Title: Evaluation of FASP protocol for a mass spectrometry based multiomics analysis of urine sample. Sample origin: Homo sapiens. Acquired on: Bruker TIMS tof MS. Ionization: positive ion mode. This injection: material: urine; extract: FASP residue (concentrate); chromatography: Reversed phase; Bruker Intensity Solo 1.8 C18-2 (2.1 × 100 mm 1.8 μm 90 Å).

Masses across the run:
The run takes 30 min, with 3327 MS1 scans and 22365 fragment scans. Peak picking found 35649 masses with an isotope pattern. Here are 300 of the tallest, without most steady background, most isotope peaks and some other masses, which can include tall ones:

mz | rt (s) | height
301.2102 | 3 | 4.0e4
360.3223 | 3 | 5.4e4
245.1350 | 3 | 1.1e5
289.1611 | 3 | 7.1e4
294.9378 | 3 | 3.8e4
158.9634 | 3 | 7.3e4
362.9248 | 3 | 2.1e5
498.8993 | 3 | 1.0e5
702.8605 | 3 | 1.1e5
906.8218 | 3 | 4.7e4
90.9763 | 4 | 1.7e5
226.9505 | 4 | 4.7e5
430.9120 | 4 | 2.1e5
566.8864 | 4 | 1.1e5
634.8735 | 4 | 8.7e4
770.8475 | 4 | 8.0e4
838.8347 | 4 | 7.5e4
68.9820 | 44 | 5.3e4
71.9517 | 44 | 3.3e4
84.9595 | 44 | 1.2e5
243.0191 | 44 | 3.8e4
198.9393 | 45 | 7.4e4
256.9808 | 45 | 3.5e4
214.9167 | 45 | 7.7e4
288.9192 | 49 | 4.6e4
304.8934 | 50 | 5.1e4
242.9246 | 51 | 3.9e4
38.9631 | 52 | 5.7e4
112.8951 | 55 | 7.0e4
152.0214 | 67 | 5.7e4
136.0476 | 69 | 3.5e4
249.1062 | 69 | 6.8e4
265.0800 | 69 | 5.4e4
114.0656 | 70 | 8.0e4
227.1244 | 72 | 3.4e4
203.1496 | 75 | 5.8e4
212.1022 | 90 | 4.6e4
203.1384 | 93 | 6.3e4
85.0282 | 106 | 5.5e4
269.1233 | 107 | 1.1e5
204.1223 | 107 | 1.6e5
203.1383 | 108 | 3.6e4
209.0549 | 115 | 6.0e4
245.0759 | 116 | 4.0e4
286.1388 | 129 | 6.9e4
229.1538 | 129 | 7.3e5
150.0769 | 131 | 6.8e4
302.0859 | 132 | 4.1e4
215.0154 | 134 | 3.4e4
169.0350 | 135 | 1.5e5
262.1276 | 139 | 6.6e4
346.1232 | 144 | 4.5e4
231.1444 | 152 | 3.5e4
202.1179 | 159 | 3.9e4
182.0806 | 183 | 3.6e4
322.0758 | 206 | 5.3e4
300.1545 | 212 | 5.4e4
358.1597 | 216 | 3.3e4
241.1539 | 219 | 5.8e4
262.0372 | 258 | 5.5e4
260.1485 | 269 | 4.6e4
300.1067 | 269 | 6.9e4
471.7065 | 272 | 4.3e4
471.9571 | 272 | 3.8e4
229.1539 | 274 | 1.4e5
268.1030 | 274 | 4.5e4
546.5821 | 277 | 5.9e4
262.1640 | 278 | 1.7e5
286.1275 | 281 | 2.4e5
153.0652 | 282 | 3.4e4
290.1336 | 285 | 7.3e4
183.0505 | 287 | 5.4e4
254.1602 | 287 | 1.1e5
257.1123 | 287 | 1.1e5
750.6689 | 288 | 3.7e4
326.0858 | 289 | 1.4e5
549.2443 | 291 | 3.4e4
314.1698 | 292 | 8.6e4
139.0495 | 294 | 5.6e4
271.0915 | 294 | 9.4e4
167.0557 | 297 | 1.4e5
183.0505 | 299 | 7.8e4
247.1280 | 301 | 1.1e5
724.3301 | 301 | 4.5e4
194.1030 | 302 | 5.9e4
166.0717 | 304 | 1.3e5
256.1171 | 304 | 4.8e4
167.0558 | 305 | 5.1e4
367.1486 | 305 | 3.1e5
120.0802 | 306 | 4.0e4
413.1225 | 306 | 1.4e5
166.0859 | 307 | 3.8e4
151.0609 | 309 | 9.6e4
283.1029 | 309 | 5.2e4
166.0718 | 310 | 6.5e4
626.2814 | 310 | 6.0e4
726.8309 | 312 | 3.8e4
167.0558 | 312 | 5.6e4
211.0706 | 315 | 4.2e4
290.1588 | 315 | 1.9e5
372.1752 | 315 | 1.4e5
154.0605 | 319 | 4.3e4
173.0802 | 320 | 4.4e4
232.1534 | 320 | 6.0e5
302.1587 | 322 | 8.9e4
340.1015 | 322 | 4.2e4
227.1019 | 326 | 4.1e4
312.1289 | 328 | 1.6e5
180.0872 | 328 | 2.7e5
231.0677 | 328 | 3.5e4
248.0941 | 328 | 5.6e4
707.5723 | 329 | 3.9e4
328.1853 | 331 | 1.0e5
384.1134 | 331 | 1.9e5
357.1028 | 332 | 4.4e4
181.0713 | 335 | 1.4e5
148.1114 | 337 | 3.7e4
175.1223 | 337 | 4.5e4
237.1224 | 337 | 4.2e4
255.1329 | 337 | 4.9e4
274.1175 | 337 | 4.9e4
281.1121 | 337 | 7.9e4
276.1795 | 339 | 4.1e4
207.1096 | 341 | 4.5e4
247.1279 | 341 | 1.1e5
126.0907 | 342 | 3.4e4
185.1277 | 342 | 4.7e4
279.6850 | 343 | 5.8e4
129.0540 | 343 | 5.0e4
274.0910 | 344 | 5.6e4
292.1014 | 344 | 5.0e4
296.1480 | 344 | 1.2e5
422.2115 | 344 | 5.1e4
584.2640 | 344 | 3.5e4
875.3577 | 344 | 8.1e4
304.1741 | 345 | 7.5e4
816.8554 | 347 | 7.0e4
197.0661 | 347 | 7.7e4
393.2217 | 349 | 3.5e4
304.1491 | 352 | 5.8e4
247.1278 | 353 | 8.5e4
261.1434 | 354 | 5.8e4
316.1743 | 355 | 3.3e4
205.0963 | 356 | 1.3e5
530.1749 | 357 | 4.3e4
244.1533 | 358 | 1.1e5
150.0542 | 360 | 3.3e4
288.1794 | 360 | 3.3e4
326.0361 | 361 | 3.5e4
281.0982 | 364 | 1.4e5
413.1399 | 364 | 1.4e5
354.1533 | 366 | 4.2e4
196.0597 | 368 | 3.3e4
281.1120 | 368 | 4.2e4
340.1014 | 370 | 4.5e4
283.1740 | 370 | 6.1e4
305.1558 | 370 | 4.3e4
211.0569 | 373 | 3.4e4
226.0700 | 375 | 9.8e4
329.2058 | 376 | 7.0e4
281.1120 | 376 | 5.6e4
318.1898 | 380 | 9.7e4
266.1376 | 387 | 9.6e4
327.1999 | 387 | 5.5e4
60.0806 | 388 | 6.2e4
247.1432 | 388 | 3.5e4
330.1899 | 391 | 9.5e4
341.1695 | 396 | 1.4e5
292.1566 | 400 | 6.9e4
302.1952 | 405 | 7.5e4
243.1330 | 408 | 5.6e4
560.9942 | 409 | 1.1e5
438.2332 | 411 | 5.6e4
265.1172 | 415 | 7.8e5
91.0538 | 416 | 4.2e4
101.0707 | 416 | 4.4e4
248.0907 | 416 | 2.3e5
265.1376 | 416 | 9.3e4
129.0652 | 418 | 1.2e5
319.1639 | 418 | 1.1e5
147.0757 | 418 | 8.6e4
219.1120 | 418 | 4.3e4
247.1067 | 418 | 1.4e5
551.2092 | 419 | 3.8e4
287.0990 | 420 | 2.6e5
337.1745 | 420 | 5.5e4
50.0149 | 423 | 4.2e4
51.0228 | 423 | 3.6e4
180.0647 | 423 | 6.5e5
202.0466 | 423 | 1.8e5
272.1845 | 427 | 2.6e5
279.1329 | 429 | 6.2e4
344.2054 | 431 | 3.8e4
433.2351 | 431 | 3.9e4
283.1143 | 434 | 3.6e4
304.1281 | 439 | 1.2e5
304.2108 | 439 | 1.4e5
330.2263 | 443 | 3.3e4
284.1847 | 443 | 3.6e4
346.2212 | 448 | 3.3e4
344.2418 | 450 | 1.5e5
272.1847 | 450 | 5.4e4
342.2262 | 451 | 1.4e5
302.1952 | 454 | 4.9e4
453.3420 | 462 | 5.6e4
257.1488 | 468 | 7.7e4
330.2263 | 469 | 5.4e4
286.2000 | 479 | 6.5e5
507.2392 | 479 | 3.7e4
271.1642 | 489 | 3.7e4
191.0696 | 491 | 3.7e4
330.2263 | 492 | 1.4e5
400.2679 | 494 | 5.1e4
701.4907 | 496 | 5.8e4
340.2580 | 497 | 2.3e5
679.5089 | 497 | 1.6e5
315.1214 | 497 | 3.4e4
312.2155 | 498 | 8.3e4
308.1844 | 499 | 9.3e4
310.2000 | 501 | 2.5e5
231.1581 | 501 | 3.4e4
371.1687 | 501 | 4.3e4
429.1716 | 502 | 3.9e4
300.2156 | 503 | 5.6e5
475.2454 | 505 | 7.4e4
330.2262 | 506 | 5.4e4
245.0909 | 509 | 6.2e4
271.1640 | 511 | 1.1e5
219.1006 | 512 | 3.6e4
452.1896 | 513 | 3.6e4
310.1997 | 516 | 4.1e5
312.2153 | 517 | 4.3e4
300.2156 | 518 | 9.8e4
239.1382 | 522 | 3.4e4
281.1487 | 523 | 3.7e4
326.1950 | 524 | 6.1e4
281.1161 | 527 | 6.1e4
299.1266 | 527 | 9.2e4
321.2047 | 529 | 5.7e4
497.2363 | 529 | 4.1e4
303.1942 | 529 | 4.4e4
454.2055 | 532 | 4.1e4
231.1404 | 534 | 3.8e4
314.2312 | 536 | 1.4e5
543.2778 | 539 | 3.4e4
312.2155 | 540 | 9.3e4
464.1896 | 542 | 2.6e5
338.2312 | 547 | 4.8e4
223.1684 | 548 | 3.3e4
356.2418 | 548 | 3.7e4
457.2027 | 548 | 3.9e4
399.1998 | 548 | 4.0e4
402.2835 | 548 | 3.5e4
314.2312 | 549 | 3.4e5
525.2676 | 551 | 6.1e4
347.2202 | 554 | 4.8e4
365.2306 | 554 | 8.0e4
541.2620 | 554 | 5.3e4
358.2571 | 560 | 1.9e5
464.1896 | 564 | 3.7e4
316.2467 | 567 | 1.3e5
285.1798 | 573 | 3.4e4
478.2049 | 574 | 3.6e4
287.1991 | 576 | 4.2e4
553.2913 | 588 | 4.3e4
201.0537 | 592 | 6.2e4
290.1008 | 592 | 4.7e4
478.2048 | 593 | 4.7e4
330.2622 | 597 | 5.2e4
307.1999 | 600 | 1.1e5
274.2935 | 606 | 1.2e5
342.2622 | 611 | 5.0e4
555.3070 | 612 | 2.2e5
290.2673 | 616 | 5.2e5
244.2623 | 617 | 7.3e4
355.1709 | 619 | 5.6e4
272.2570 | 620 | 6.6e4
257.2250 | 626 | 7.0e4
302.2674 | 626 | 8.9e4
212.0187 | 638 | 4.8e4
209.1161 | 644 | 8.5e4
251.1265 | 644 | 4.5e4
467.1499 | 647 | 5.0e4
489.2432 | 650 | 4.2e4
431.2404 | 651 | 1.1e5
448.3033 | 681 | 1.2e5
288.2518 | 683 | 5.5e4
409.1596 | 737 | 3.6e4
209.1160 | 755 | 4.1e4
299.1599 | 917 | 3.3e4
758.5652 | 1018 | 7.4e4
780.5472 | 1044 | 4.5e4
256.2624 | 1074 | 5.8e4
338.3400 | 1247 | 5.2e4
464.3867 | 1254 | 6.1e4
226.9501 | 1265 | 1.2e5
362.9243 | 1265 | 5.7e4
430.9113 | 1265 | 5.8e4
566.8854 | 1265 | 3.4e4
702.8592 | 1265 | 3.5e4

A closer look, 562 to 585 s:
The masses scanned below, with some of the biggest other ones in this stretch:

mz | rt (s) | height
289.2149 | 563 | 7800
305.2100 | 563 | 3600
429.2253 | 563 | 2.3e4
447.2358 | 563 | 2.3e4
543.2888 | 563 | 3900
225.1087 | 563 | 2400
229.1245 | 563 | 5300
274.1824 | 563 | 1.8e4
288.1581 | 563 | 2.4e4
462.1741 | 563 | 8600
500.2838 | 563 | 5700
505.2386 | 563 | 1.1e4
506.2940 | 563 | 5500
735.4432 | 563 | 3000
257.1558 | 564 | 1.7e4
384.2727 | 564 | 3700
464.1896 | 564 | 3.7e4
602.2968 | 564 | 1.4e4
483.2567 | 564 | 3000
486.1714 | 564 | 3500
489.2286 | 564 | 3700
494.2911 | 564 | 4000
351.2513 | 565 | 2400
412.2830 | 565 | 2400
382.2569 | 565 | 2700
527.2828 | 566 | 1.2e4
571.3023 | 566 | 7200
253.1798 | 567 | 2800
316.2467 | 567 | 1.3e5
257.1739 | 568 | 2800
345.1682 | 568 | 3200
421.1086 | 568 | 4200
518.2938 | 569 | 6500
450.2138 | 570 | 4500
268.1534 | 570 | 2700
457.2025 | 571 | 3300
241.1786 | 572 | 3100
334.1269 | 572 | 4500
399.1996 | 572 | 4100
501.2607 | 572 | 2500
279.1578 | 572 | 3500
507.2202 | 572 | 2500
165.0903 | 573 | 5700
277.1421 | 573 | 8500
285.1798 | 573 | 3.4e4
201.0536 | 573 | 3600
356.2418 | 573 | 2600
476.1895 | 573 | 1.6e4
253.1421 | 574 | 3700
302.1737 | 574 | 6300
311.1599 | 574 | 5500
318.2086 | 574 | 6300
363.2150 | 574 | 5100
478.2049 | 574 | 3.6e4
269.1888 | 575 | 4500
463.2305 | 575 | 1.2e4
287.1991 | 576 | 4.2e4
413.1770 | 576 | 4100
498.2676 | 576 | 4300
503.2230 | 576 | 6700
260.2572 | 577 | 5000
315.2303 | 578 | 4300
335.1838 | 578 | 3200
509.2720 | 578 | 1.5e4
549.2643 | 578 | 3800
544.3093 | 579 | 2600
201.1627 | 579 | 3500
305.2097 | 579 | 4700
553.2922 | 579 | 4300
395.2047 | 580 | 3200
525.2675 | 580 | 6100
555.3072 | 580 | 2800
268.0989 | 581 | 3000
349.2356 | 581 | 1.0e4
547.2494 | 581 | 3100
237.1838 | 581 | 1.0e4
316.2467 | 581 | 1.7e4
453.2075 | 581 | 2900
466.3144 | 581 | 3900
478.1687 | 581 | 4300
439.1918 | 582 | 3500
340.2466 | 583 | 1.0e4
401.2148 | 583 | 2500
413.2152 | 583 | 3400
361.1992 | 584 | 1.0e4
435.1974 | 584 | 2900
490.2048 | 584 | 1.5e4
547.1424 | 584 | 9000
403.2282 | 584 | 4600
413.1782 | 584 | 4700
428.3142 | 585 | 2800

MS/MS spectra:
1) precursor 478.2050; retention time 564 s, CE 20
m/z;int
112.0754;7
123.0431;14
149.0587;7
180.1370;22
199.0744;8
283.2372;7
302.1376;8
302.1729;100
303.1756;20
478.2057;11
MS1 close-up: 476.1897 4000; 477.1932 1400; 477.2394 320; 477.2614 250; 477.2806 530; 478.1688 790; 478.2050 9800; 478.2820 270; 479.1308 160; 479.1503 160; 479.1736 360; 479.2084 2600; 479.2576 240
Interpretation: Likely formula C24H31NO9 ([M+H]+, ion C24H32NO9+). Confidence 0.83.
Fragment ions: m/z 112.0754 C6H10NO+; m/z 123.0431 C7H7O2+; m/z 149.0587 C9H9O2+; m/z 180.1370 C11H18NO+; m/z 199.0744 C13H11O2+; m/z 302.1376 C17H20NO4+; m/z 302.1729 C18H24NO3+; m/z 478.2057 precursor

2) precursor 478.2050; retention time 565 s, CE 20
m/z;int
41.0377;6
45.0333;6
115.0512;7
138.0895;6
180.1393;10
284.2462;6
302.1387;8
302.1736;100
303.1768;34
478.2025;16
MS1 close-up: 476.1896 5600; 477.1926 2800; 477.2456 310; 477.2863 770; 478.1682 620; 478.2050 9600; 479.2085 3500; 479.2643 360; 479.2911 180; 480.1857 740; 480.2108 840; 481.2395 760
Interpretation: Best ion formula, uncertain: C24H32NO9+. Confidence 0.54.
Fragment ions: m/z 41.0377 C3H5+; m/z 45.0333 C2H5O+; m/z 302.1387 C17H20NO4+; m/z 302.1736 C18H24NO3+; m/z 478.2025 precursor

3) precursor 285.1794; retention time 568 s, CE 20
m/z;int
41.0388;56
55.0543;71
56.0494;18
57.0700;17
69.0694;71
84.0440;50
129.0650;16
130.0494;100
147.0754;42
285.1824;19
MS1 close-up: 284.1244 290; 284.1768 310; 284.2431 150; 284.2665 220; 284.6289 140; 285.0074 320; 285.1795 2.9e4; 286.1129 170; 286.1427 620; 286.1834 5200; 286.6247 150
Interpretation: Likely formula C14H24N2O4 ([M+H]+, ion C14H25N2O4+). Confidence 0.76.
Fragment ions: m/z 41.0388 C3H5+; m/z 55.0543 C4H7+; m/z 56.0494 C3H6N+; m/z 57.0700 C4H9+; m/z 69.0694 C5H9+; m/z 84.0440 C4H6NO+; m/z 129.0650 C5H9N2O2+; m/z 130.0494 C5H8NO3+; m/z 147.0754 C5H11N2O3+; m/z 285.1824 precursor

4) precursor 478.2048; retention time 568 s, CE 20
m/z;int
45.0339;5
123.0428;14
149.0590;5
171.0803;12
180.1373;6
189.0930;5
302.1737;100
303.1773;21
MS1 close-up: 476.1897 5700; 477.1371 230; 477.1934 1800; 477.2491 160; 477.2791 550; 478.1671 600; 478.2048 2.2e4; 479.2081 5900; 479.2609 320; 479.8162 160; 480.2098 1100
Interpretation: Likely formula C24H31NO9 ([M+H]+, ion C24H32NO9+). Confidence 0.86.
Fragment ions: m/z 45.0339 C2H5O+; m/z 123.0428 C7H7O2+; m/z 149.0590 C9H9O2+; m/z 171.0803 C12H11O+; m/z 180.1373 C11H18NO+; m/z 302.1737 C18H24NO3+

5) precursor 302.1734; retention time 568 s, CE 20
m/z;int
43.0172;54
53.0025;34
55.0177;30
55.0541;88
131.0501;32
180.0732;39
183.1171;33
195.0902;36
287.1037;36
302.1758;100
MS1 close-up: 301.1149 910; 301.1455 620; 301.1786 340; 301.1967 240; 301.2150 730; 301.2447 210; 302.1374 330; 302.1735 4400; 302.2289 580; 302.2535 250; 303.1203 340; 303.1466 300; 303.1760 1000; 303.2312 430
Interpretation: Elutes with scan 1, which has this ion among its fragments, so it may be a piece formed before the scan. Going by this scan only: By mass alone: 55.0541 C4H7+, 55.0177 C3H3O+, 43.0172 C2H3O+.

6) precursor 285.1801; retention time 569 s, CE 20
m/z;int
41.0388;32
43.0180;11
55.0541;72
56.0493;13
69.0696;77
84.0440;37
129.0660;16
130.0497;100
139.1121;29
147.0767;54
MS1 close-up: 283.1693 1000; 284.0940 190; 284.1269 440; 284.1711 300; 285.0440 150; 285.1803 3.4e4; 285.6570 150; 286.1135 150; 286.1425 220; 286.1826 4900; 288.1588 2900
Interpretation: Likely formula C14H24N2O4 ([M+H]+, ion C14H25N2O4+). Confidence 0.77.
Fragment ions: m/z 41.0388 C3H5+; m/z 43.0180 C2H3O+; m/z 55.0541 C4H7+; m/z 56.0493 C3H6N+; m/z 69.0696 C5H9+; m/z 84.0440 C4H6NO+; m/z 129.0660 C5H9N2O2+; m/z 130.0497 C5H8NO3+; m/z 139.1121 C9H15O+; m/z 147.0767 C5H11N2O3+

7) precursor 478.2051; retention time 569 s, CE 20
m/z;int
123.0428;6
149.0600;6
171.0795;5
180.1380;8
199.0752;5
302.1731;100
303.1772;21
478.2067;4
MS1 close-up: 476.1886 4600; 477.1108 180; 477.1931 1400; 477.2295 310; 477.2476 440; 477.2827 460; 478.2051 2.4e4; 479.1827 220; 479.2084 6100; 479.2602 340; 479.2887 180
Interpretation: Likely formula C24H31NO9 ([M+H]+, ion C24H32NO9+). Confidence 0.87.
Fragment ions: m/z 123.0428 C7H7O2+; m/z 149.0600 C9H9O2+; m/z 171.0795 C12H11O+; m/z 180.1380 C11H18NO+; m/z 199.0752 C13H11O2+; m/z 302.1731 C18H24NO3+; m/z 478.2067 precursor

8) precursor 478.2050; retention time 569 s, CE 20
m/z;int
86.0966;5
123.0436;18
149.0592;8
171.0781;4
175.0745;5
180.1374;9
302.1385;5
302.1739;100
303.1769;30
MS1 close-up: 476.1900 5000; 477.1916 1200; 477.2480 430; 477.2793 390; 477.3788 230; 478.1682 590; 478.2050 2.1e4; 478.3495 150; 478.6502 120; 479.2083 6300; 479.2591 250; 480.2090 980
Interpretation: Likely formula C24H31NO9 ([M+H]+, ion C24H32NO9+). Confidence 0.86.
Fragment ions: m/z 86.0966 C5H12N+; m/z 123.0436 C7H7O2+; m/z 149.0592 C9H9O2+; m/z 175.0745 C11H11O2+; m/z 180.1374 C11H18NO+; m/z 302.1385 C17H20NO4+; m/z 302.1739 C18H24NO3+

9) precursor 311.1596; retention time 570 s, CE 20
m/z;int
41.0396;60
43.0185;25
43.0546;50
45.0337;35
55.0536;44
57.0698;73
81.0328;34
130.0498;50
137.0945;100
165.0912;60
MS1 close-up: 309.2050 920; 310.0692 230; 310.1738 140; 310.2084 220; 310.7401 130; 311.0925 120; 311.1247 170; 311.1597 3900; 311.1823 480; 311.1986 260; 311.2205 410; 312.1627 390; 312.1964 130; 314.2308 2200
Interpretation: By mass alone: 130.0498 C5H8NO3+, 81.0328 C5H5O+, 57.0698 C4H9+, 55.0536 C4H7+, 45.0337 C2H5O+, 43.0546 C3H7+.

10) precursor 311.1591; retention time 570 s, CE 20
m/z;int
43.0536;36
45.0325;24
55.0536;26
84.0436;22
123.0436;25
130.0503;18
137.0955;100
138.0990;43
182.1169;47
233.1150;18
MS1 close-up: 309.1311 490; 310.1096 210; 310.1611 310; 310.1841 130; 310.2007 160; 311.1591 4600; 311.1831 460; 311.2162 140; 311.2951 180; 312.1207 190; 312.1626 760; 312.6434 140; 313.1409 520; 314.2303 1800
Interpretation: Best ion formula, uncertain: C15H23N2O5+. The call may need more than this one scan. Confidence 0.73.
Fragment ions: m/z 43.0536 C3H7+; m/z 45.0325 C2H5O+; m/z 55.0536 C4H7+; m/z 84.0436 C4H6NO+; m/z 123.0436 C7H7O2+; m/z 130.0503 C5H8NO3+; m/z 137.0955 C9H13O+; m/z 182.1169 C10H16NO2+

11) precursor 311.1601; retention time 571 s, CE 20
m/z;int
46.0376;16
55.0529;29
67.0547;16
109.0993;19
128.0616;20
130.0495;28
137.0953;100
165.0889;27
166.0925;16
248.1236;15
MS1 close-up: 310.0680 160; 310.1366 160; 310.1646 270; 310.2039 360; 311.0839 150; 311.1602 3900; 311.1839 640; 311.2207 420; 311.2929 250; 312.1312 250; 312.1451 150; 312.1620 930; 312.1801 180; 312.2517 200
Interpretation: By mass alone: 137.0953 C9H13O+, 130.0495 C5H8NO3+.

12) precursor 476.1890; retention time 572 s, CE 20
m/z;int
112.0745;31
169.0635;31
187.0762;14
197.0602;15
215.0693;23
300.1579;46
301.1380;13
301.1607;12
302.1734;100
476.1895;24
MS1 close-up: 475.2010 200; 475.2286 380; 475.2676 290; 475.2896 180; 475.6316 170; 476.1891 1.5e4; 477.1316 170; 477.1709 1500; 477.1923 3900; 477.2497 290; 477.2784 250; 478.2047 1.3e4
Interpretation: Best ion formula, uncertain: C24H30NO9+. Confidence 0.59.
Fragment ions: m/z 112.0745 C6H10NO+; m/z 169.0635 C12H9O+; m/z 215.0693 C13H11O3+; m/z 300.1579 C18H22NO3+; m/z 302.1734 C18H24NO3+; m/z 476.1895 precursor

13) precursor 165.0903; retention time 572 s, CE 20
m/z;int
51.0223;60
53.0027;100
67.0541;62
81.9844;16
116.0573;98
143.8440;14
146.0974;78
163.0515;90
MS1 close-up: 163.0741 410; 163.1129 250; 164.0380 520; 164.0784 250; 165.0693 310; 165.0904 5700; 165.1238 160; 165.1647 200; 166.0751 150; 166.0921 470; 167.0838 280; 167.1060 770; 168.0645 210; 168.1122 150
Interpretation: Best ion formula, uncertain: C10H13O2+. Much of the strong signal is not assigned to this ion.

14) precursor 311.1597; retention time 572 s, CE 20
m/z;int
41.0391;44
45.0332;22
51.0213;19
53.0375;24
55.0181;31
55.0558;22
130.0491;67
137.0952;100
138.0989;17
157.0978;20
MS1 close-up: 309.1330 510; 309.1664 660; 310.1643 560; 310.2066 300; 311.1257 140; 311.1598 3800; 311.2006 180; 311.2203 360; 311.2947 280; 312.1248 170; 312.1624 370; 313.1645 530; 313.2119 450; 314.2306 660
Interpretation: By mass alone: 137.0952 C9H13O+, 130.0491 C5H8NO3+, 55.0181 C3H3O+, 45.0332 C2H5O+.

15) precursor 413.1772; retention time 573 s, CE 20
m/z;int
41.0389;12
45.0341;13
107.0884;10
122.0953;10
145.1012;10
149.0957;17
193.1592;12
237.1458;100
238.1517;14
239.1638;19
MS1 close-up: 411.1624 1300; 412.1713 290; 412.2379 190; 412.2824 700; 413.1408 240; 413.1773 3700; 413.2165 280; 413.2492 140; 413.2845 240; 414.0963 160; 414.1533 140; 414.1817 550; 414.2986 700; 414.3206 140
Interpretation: Precursor loses C6H8O6 to 237.1458. By mass alone: 149.0957 C10H13O+, 145.1012 C11H13+, 41.0389 C3H5+.

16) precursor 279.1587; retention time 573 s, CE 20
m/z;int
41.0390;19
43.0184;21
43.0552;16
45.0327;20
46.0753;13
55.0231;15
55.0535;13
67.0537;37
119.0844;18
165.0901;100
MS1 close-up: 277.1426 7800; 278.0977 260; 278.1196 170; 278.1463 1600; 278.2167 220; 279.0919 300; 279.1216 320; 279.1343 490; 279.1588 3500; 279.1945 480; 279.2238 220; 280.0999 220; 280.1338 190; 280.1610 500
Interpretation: Best ion formula, uncertain: C16H23O4+. Confidence 0.54.
Fragment ions: m/z 41.0390 C3H5+; m/z 43.0184 C2H3O+; m/z 45.0327 C2H5O+; m/z 55.0535 C4H7+; m/z 67.0537 C5H7+; m/z 119.0844 C9H11+; m/z 165.0901 C10H13O2+

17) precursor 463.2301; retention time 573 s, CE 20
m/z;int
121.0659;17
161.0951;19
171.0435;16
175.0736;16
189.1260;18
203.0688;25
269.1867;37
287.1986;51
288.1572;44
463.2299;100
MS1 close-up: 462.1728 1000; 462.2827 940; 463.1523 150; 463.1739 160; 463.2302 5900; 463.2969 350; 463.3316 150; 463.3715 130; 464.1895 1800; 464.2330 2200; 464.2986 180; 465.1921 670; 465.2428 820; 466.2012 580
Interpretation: Best ion formula, uncertain: C25H35O8+.

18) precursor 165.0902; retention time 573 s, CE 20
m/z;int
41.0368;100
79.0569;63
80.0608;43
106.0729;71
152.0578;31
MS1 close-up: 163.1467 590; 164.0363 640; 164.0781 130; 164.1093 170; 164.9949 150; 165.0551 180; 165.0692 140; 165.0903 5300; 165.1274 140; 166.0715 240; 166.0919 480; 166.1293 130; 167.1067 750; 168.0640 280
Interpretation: Composition C10H13O2+; not identified further. This scan alone may not settle the call. Much of the strong signal is not assigned to this ion.

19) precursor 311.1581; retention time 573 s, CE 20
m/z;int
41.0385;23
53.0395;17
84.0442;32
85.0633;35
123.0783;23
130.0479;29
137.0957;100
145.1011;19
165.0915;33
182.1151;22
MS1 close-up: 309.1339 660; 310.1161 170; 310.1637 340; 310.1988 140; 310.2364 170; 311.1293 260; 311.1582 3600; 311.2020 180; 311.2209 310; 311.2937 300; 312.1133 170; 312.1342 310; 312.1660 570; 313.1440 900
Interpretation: Best ion formula, uncertain: C15H23N2O5+. The call may need more than this one scan.

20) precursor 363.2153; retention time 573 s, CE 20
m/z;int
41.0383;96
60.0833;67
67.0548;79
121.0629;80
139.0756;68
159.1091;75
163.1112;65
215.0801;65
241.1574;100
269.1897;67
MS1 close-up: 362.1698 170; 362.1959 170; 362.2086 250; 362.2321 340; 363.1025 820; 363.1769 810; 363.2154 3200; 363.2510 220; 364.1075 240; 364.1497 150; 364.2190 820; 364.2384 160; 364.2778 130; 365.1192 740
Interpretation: Best ion formula, uncertain: C21H31O5+.

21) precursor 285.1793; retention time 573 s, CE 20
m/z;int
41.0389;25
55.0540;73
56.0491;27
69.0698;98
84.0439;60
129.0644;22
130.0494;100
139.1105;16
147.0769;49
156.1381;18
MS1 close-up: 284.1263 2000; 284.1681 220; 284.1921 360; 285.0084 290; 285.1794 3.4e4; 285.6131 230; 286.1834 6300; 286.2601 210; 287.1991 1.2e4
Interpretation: Likely formula C14H24N2O4 ([M+H]+, ion C14H25N2O4+). Confidence 0.76. Class: Carboxylic acids and derivatives.
Fragment ions: m/z 41.0389 C3H5+; m/z 55.0540 C4H7+; m/z 56.0491 C3H6N+; m/z 69.0698 C5H9+; m/z 84.0439 C4H6NO+; m/z 129.0644 C5H9N2O2+; m/z 130.0494 C5H8NO3+; m/z 139.1105 C9H15O+; m/z 156.1381 C9H18NO+

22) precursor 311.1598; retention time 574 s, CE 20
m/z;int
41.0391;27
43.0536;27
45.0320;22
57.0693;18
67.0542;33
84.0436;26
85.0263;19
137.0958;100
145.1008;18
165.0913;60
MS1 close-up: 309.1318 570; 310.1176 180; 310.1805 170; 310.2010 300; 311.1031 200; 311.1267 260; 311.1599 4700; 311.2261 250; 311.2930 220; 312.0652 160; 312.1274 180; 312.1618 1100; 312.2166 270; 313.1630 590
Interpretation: By mass alone: 145.1008 C11H13+, 137.0958 C9H13O+, 84.0436 C4H6NO+, 67.0542 C5H7+, 57.0693 C4H9+, 43.0536 C3H7+.

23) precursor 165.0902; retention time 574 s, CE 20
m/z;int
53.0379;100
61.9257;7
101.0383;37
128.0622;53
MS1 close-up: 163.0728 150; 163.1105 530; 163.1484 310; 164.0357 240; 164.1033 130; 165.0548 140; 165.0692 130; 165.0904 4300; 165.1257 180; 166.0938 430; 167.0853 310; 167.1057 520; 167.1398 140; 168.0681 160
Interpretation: Composition C10H13O2+; not identified further. Confidence 0.95.
Fragment ions: m/z 53.0379 C4H5+; m/z 101.0383 C8H5+; m/z 128.0622 C10H8+•

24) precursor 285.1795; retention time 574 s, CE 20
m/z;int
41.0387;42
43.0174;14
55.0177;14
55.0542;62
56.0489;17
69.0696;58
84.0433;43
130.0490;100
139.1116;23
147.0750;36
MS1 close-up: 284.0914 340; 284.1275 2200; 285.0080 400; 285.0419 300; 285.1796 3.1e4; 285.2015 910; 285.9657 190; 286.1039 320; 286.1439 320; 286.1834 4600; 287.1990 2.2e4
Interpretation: Likely formula C14H24N2O4 ([M+H]+, ion C14H25N2O4+). Confidence 0.76.
Fragment ions: m/z 41.0387 C3H5+; m/z 43.0174 C2H3O+; m/z 55.0177 C3H3O+; m/z 55.0542 C4H7+; m/z 56.0489 C3H6N+; m/z 69.0696 C5H9+; m/z 84.0433 C4H6NO+; m/z 130.0490 C5H8NO3+; m/z 139.1116 C9H15O+; m/z 147.0750 C5H11N2O3+

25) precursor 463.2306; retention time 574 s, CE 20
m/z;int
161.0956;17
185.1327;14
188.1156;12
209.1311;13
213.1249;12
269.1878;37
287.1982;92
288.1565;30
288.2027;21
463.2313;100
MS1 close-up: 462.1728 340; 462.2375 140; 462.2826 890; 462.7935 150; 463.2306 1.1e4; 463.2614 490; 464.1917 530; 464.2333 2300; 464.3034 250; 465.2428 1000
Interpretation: Best ion formula, uncertain: C25H35O8+.

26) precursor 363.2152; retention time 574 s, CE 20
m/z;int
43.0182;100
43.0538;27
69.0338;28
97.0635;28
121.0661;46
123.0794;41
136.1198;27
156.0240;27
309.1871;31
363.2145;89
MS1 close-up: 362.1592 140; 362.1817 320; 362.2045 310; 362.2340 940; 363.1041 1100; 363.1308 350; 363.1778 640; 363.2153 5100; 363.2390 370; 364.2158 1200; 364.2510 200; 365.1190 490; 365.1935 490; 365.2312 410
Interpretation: Composition C21H31O5+; not identified further.

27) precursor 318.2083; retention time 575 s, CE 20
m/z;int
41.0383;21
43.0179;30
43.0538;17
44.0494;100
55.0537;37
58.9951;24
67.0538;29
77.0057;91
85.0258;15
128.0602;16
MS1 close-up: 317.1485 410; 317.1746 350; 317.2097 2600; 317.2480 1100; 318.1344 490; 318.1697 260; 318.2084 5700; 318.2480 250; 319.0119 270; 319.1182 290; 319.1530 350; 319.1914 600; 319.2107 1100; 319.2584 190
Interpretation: C16H32NO3S+ fits the precursor's mass; [M+H]+ of C16H31NO3S. Structure not assigned.
Fragment ions: m/z 41.0383 C3H5+; m/z 43.0179 C2H3O+; m/z 43.0538 C3H7+; m/z 44.0494 C2H6N+; m/z 55.0537 C4H7+; m/z 58.9951 C2H3S+; m/z 67.0538 C5H7+; m/z 77.0057 C2H5OS+

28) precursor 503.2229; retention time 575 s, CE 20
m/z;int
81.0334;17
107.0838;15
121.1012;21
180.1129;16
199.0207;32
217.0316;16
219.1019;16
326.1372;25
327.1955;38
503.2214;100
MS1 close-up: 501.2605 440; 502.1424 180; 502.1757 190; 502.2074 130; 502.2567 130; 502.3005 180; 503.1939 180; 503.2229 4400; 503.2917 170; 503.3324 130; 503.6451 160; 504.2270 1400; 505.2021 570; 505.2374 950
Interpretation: Best ion formula, uncertain: C25H36NaO9+.

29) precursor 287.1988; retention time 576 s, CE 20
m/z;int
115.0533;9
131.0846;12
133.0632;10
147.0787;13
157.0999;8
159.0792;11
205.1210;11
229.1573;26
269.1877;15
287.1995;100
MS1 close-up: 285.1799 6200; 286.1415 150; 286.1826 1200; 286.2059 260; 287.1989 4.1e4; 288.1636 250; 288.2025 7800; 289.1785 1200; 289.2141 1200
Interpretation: Best ion formula, uncertain: C19H27O2+. Confidence 0.80.
Possible structures for C19H26O2 [M+H]+ (probability): 14% Methyldienolone, CC1(O)CCC2C3CCC4=CC(=O)CCC4=C3CCC21C; 4% CC12CCC3C(CC=C4CC(O)CCC43C)C1=CCC2=O; 4% 17beta-Hydroxyandrosta-4,9(11)-dien-3-one, CC12CCC(=O)C=C1CCC1C2=CCC2(C)C(O)CCC12; 78% something else
Fragment ions: m/z 115.0533 C9H7+; m/z 131.0846 C10H11+; m/z 157.0999 C12H13+; m/z 159.0792 C11H11O+; m/z 205.1210 C13H17O2+ (C6H10 lost); m/z 229.1573 C16H21O+ (C3H6O lost); m/z 287.1995 precursor

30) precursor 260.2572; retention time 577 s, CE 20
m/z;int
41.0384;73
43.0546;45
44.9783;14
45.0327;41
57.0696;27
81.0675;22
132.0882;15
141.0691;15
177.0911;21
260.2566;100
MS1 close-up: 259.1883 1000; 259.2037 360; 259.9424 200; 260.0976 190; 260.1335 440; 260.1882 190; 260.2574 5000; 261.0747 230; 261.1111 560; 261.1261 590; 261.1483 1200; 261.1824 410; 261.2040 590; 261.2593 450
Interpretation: Best ion formula, uncertain: C15H34NO2+.

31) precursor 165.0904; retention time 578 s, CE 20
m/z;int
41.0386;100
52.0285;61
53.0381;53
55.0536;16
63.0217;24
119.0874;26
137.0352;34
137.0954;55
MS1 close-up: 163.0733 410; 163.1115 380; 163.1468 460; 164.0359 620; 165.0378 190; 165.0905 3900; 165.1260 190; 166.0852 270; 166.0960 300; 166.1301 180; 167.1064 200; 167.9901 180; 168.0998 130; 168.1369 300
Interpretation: Composition C10H13O2+; not identified further. Confidence 1.00.
Possible structures for C10H12O2 [M+H]+ (probability): 27% CC1=C2CCC(C)C=C2OC1=O; 4% 3,7-dimethyl-5,6-dihydro-4H-1-benzofuran-2-one, CC1=C2OC(=O)C(C)=C2CCC1; 69% something else
Fragment ions: m/z 41.0386 C3H5+; m/z 53.0381 C4H5+; m/z 55.0536 C4H7+; m/z 137.0954 C9H13O+ (CO lost)

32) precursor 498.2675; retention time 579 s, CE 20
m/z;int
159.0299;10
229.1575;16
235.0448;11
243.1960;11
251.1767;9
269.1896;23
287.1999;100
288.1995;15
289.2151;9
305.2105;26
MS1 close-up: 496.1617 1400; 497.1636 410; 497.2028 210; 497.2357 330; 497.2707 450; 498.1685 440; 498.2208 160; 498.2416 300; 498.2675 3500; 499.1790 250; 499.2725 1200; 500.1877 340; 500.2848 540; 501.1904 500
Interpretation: Likely formula C25H36O9 ([M+NH4]+, ion C25H40NO9+). Confidence 0.76.
Fragment ions: m/z 229.1575 C16H21O+; m/z 235.0448 C8H11O8+; m/z 269.1896 C19H25O+; m/z 287.1999 C19H27O2+; m/z 289.2151 C19H29O2+; m/z 305.2105 C19H29O3+

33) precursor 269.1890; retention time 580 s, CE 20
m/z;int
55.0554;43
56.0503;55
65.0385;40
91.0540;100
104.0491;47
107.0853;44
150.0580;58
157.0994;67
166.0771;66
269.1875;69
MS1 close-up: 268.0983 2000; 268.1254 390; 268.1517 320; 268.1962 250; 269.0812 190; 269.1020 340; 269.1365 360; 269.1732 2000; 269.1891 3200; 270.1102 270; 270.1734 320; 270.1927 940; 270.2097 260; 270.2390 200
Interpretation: Best ion formula, uncertain: C19H25O+. Much of the strong signal is not assigned to this ion. The spectrum may be mixed.

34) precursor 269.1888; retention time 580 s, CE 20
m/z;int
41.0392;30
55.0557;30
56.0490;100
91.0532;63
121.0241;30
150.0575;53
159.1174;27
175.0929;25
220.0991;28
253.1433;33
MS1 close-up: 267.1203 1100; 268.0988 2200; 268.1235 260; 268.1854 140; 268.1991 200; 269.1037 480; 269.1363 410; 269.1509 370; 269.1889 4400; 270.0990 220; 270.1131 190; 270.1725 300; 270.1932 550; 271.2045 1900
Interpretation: Best ion formula, uncertain: C19H25O+. Another ion of the same compound would help confirm this. Much of the strong signal is not assigned to this ion.

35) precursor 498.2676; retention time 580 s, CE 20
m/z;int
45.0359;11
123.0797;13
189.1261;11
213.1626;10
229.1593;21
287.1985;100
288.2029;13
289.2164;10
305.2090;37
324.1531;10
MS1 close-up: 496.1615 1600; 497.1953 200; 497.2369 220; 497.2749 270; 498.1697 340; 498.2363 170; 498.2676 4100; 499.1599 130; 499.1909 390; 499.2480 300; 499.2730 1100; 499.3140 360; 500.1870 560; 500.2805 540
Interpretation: Best ion formula, uncertain: C25H40NO9+. Confidence 0.59.
Possible structures for C25H36O9 [M+NH4]+ (probability): 10% 11-Oxo-androsterone glucuronide, CC12CC(=O)C3C(CCC4CC(OC5OC(C(=O)O)C(O)C(O)C5O)CCC43C)C1CCC2=O; 90% something else
Fragment ions: m/z 123.0797 C8H11O+; m/z 189.1261 C13H17O+; m/z 213.1626 C16H21+; m/z 287.1985 C19H27O2+; m/z 305.2090 C19H29O3+

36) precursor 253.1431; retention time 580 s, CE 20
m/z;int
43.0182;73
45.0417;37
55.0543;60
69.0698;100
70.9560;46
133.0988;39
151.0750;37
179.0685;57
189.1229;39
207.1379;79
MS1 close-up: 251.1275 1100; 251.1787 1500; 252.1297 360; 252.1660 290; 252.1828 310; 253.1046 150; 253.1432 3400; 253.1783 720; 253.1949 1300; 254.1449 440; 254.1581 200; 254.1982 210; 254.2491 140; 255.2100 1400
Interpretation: Best ion formula, uncertain: C14H21O4+. This scan alone may not settle the call.

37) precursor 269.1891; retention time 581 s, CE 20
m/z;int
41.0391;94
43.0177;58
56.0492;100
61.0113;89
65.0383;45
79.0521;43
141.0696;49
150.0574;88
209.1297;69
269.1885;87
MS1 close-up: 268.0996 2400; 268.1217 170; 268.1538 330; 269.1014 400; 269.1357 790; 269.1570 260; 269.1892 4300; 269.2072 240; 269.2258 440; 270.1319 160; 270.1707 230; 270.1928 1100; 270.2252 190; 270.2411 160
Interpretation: Best ion formula, uncertain: C19H25O+. Another ion of the same compound would help confirm this. Much of the strong signal is not assigned to this ion.

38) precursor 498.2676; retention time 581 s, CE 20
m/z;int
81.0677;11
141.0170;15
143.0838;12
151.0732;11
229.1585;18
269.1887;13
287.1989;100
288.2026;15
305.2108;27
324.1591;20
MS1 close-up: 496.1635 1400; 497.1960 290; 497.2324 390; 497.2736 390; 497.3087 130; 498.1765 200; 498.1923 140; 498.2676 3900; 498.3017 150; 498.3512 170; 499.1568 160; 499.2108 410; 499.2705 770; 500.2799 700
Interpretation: Likely formula C25H36O9 ([M+NH4]+, ion C25H40NO9+). Confidence 0.80.
Possible structures for C25H36O9 [M+NH4]+ (probability): 32% 11-Oxo-androsterone glucuronide, CC12CC(=O)C3C(CCC4CC(OC5OC(C(=O)O)C(O)C(O)C5O)CCC43C)C1CCC2=O; 5% CC12C=CC(=O)CC1CCC1(O)C2CCC2(C)C(OC3OC(C(=O)O)C(O)C(O)C3O)CCC21; 4% CC12CC(=O)C3C(CCC4CC(OC(=O)C(O)C(O)C(O)C(O)C=O)CCC43C)C1CCC2=O; 59% something else
Fragment ions: m/z 141.0170 C6H5O4+; m/z 229.1585 C16H21O+; m/z 269.1887 C19H25O+; m/z 287.1989 C19H27O2+; m/z 305.2108 C19H29O3+

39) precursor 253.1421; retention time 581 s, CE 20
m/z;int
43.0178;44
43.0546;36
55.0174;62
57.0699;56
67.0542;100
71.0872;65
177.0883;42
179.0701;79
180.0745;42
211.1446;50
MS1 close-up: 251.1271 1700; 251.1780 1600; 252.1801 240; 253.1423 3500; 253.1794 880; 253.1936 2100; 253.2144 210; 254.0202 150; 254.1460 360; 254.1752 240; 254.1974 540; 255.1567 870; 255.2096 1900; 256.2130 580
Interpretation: Best ion formula, uncertain: C14H21O4+. Confidence 0.57. The spectrum may be mixed.
Fragment ions: m/z 43.0178 C2H3O+; m/z 43.0546 C3H7+; m/z 55.0174 C3H3O+; m/z 57.0699 C4H9+; m/z 67.0542 C5H7+; m/z 179.0701 C10H11O3+ (C4H10O lost)

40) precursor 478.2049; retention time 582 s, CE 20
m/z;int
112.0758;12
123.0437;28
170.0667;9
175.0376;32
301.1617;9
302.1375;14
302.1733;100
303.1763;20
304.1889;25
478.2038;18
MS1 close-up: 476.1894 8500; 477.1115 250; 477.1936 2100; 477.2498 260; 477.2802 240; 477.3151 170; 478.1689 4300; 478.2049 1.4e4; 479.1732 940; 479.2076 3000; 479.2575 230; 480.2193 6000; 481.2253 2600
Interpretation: Best ion formula, uncertain: C24H32NO9+. Confidence 0.58.
Fragment ions: m/z 112.0758 C6H10NO+; m/z 123.0437 C7H7O2+; m/z 175.0376 C10H7O3+; m/z 302.1375 C17H20NO4+; m/z 302.1733 C18H24NO3+; m/z 304.1889 C18H26NO3+; m/z 478.2038 precursor

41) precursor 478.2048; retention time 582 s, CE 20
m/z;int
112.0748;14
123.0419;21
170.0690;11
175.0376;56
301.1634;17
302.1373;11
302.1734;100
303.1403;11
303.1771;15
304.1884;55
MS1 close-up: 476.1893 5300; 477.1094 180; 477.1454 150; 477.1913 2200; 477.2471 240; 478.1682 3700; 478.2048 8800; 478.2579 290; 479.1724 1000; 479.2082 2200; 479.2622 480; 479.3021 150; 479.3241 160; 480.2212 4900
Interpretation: Best ion formula, uncertain: C24H32NO9+. Confidence 0.57.
Fragment ions: m/z 112.0748 C6H10NO+; m/z 175.0376 C10H7O3+; m/z 301.1634 C15H25O6+; m/z 302.1373 C17H20NO4+; m/z 302.1734 C18H24NO3+; m/z 304.1884 C18H26NO3+

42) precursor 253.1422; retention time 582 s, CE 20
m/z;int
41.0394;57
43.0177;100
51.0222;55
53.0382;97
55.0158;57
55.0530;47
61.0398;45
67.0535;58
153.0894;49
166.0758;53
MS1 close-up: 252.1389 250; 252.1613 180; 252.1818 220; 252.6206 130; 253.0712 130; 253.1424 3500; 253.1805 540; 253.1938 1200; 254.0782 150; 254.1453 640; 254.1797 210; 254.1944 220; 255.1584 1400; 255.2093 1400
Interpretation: Best ion formula, uncertain: C14H21O4+.

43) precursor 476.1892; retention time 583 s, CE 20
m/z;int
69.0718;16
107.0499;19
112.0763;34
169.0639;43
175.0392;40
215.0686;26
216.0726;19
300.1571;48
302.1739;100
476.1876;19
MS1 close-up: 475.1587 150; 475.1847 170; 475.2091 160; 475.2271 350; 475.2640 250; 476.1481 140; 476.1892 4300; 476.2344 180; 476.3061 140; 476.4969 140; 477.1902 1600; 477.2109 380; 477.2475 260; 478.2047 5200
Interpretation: Precursor loses C6H8O6 to 300.1571.

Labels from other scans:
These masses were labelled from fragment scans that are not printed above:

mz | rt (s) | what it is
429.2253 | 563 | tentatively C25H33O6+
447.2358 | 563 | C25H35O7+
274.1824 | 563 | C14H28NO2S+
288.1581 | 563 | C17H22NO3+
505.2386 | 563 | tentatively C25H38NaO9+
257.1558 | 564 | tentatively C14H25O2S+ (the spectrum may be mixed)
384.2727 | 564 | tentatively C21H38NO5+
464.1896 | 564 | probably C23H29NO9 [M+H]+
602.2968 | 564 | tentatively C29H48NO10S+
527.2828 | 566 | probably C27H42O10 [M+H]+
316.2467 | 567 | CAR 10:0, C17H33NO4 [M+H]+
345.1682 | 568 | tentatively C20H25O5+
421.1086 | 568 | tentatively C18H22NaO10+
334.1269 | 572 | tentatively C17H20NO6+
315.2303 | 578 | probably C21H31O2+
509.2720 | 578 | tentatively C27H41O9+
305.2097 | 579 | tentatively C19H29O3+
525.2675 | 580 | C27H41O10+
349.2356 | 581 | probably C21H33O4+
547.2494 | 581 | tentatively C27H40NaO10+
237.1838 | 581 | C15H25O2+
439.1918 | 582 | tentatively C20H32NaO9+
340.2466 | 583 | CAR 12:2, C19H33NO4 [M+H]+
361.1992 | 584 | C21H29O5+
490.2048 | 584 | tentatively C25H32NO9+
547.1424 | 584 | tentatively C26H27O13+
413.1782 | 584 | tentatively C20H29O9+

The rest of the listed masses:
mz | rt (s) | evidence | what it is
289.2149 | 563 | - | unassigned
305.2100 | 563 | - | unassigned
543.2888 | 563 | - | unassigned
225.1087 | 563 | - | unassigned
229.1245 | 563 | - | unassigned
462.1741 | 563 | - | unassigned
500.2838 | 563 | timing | probably [M+NH4]+ of the molecule that gives 505.2386 (tentatively C25H38O9)
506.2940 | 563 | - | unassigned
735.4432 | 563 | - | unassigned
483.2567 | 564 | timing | probably [M+H]+ of the molecule that gives 505.2386 (tentatively C25H38O9)
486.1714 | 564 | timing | probably [M+Na]+ of the molecule that gives 464.1896 (C23H29NO9)
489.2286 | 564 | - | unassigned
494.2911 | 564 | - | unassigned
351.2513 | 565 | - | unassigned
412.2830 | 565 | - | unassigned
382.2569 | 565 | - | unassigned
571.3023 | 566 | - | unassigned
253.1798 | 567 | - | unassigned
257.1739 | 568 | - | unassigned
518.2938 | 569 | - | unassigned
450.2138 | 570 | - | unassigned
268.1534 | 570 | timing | probably [M+H-NH3]+ of the molecule that gives 285.1798 (C14H24N2O4)
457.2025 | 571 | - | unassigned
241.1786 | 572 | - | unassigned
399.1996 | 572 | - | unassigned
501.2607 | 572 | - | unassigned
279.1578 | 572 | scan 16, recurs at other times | tentatively C16H23O4+ (perhaps background, or a peak's tail)
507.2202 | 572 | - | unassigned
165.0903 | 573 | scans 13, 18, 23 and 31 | tentatively C10H13O2+ (the spectrum may be mixed)
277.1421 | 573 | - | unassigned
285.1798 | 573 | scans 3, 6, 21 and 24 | probably C14H24N2O4 [M+H]+
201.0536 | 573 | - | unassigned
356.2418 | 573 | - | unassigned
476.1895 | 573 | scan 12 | tentatively C24H30NO9+
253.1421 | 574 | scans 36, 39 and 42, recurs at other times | tentatively C14H21O4+ (perhaps background, or a peak's tail)
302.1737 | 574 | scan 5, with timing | probably an in-source fragment of the molecule that gives 478.2049 (C24H31NO9)
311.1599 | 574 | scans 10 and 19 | tentatively C15H23N2O5+
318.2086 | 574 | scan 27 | probably C16H31NO3S [M+H]+
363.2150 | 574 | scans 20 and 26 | tentatively C21H31O5+
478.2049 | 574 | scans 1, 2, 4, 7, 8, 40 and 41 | probably C24H31NO9 [M+H]+
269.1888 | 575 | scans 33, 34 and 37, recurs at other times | tentatively C19H25O+ (the spectrum may be mixed) (perhaps background, or a peak's tail)
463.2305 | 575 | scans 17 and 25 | tentatively C25H35O8+
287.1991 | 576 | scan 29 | tentatively C19H27O2+
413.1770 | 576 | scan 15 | unassigned
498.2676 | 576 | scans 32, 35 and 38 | probably C25H36O9 [M+NH4]+
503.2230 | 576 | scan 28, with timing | probably [M+Na]+ of the molecule that gives 498.2676 (C25H36O9)
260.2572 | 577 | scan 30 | tentatively C15H34NO2+
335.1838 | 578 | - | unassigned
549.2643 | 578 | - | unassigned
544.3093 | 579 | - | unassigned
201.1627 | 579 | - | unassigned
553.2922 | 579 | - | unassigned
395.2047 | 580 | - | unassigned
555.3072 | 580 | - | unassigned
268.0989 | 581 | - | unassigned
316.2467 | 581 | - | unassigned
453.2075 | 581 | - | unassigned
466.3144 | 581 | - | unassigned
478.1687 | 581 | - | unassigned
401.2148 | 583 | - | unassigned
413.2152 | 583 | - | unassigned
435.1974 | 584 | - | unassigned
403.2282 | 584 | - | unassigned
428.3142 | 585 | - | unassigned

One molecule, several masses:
- At 563 s, 3 masses probably come from one molecule, C25H38O9: 505.2386 [M+Na]+, 483.2567 [M+H]+ and 500.2838 [M+NH4]+.
- At 564 s, 2 masses probably come from one molecule, C23H29NO9: 464.1896 [M+H]+ and 486.1714 [M+Na]+.
- At 573 s, 2 masses probably come from one molecule, C14H24N2O4: 285.1798 [M+H]+ and 268.1534 [M+H-NH3]+.
- At 574 s, 2 masses probably come from one molecule, C24H31NO9: 478.2049 [M+H]+ and 302.1737 fragment.
- At 576 s, 2 masses probably come from one molecule, C25H36O9: 498.2676 [M+NH4]+ and 503.2230 [M+Na]+.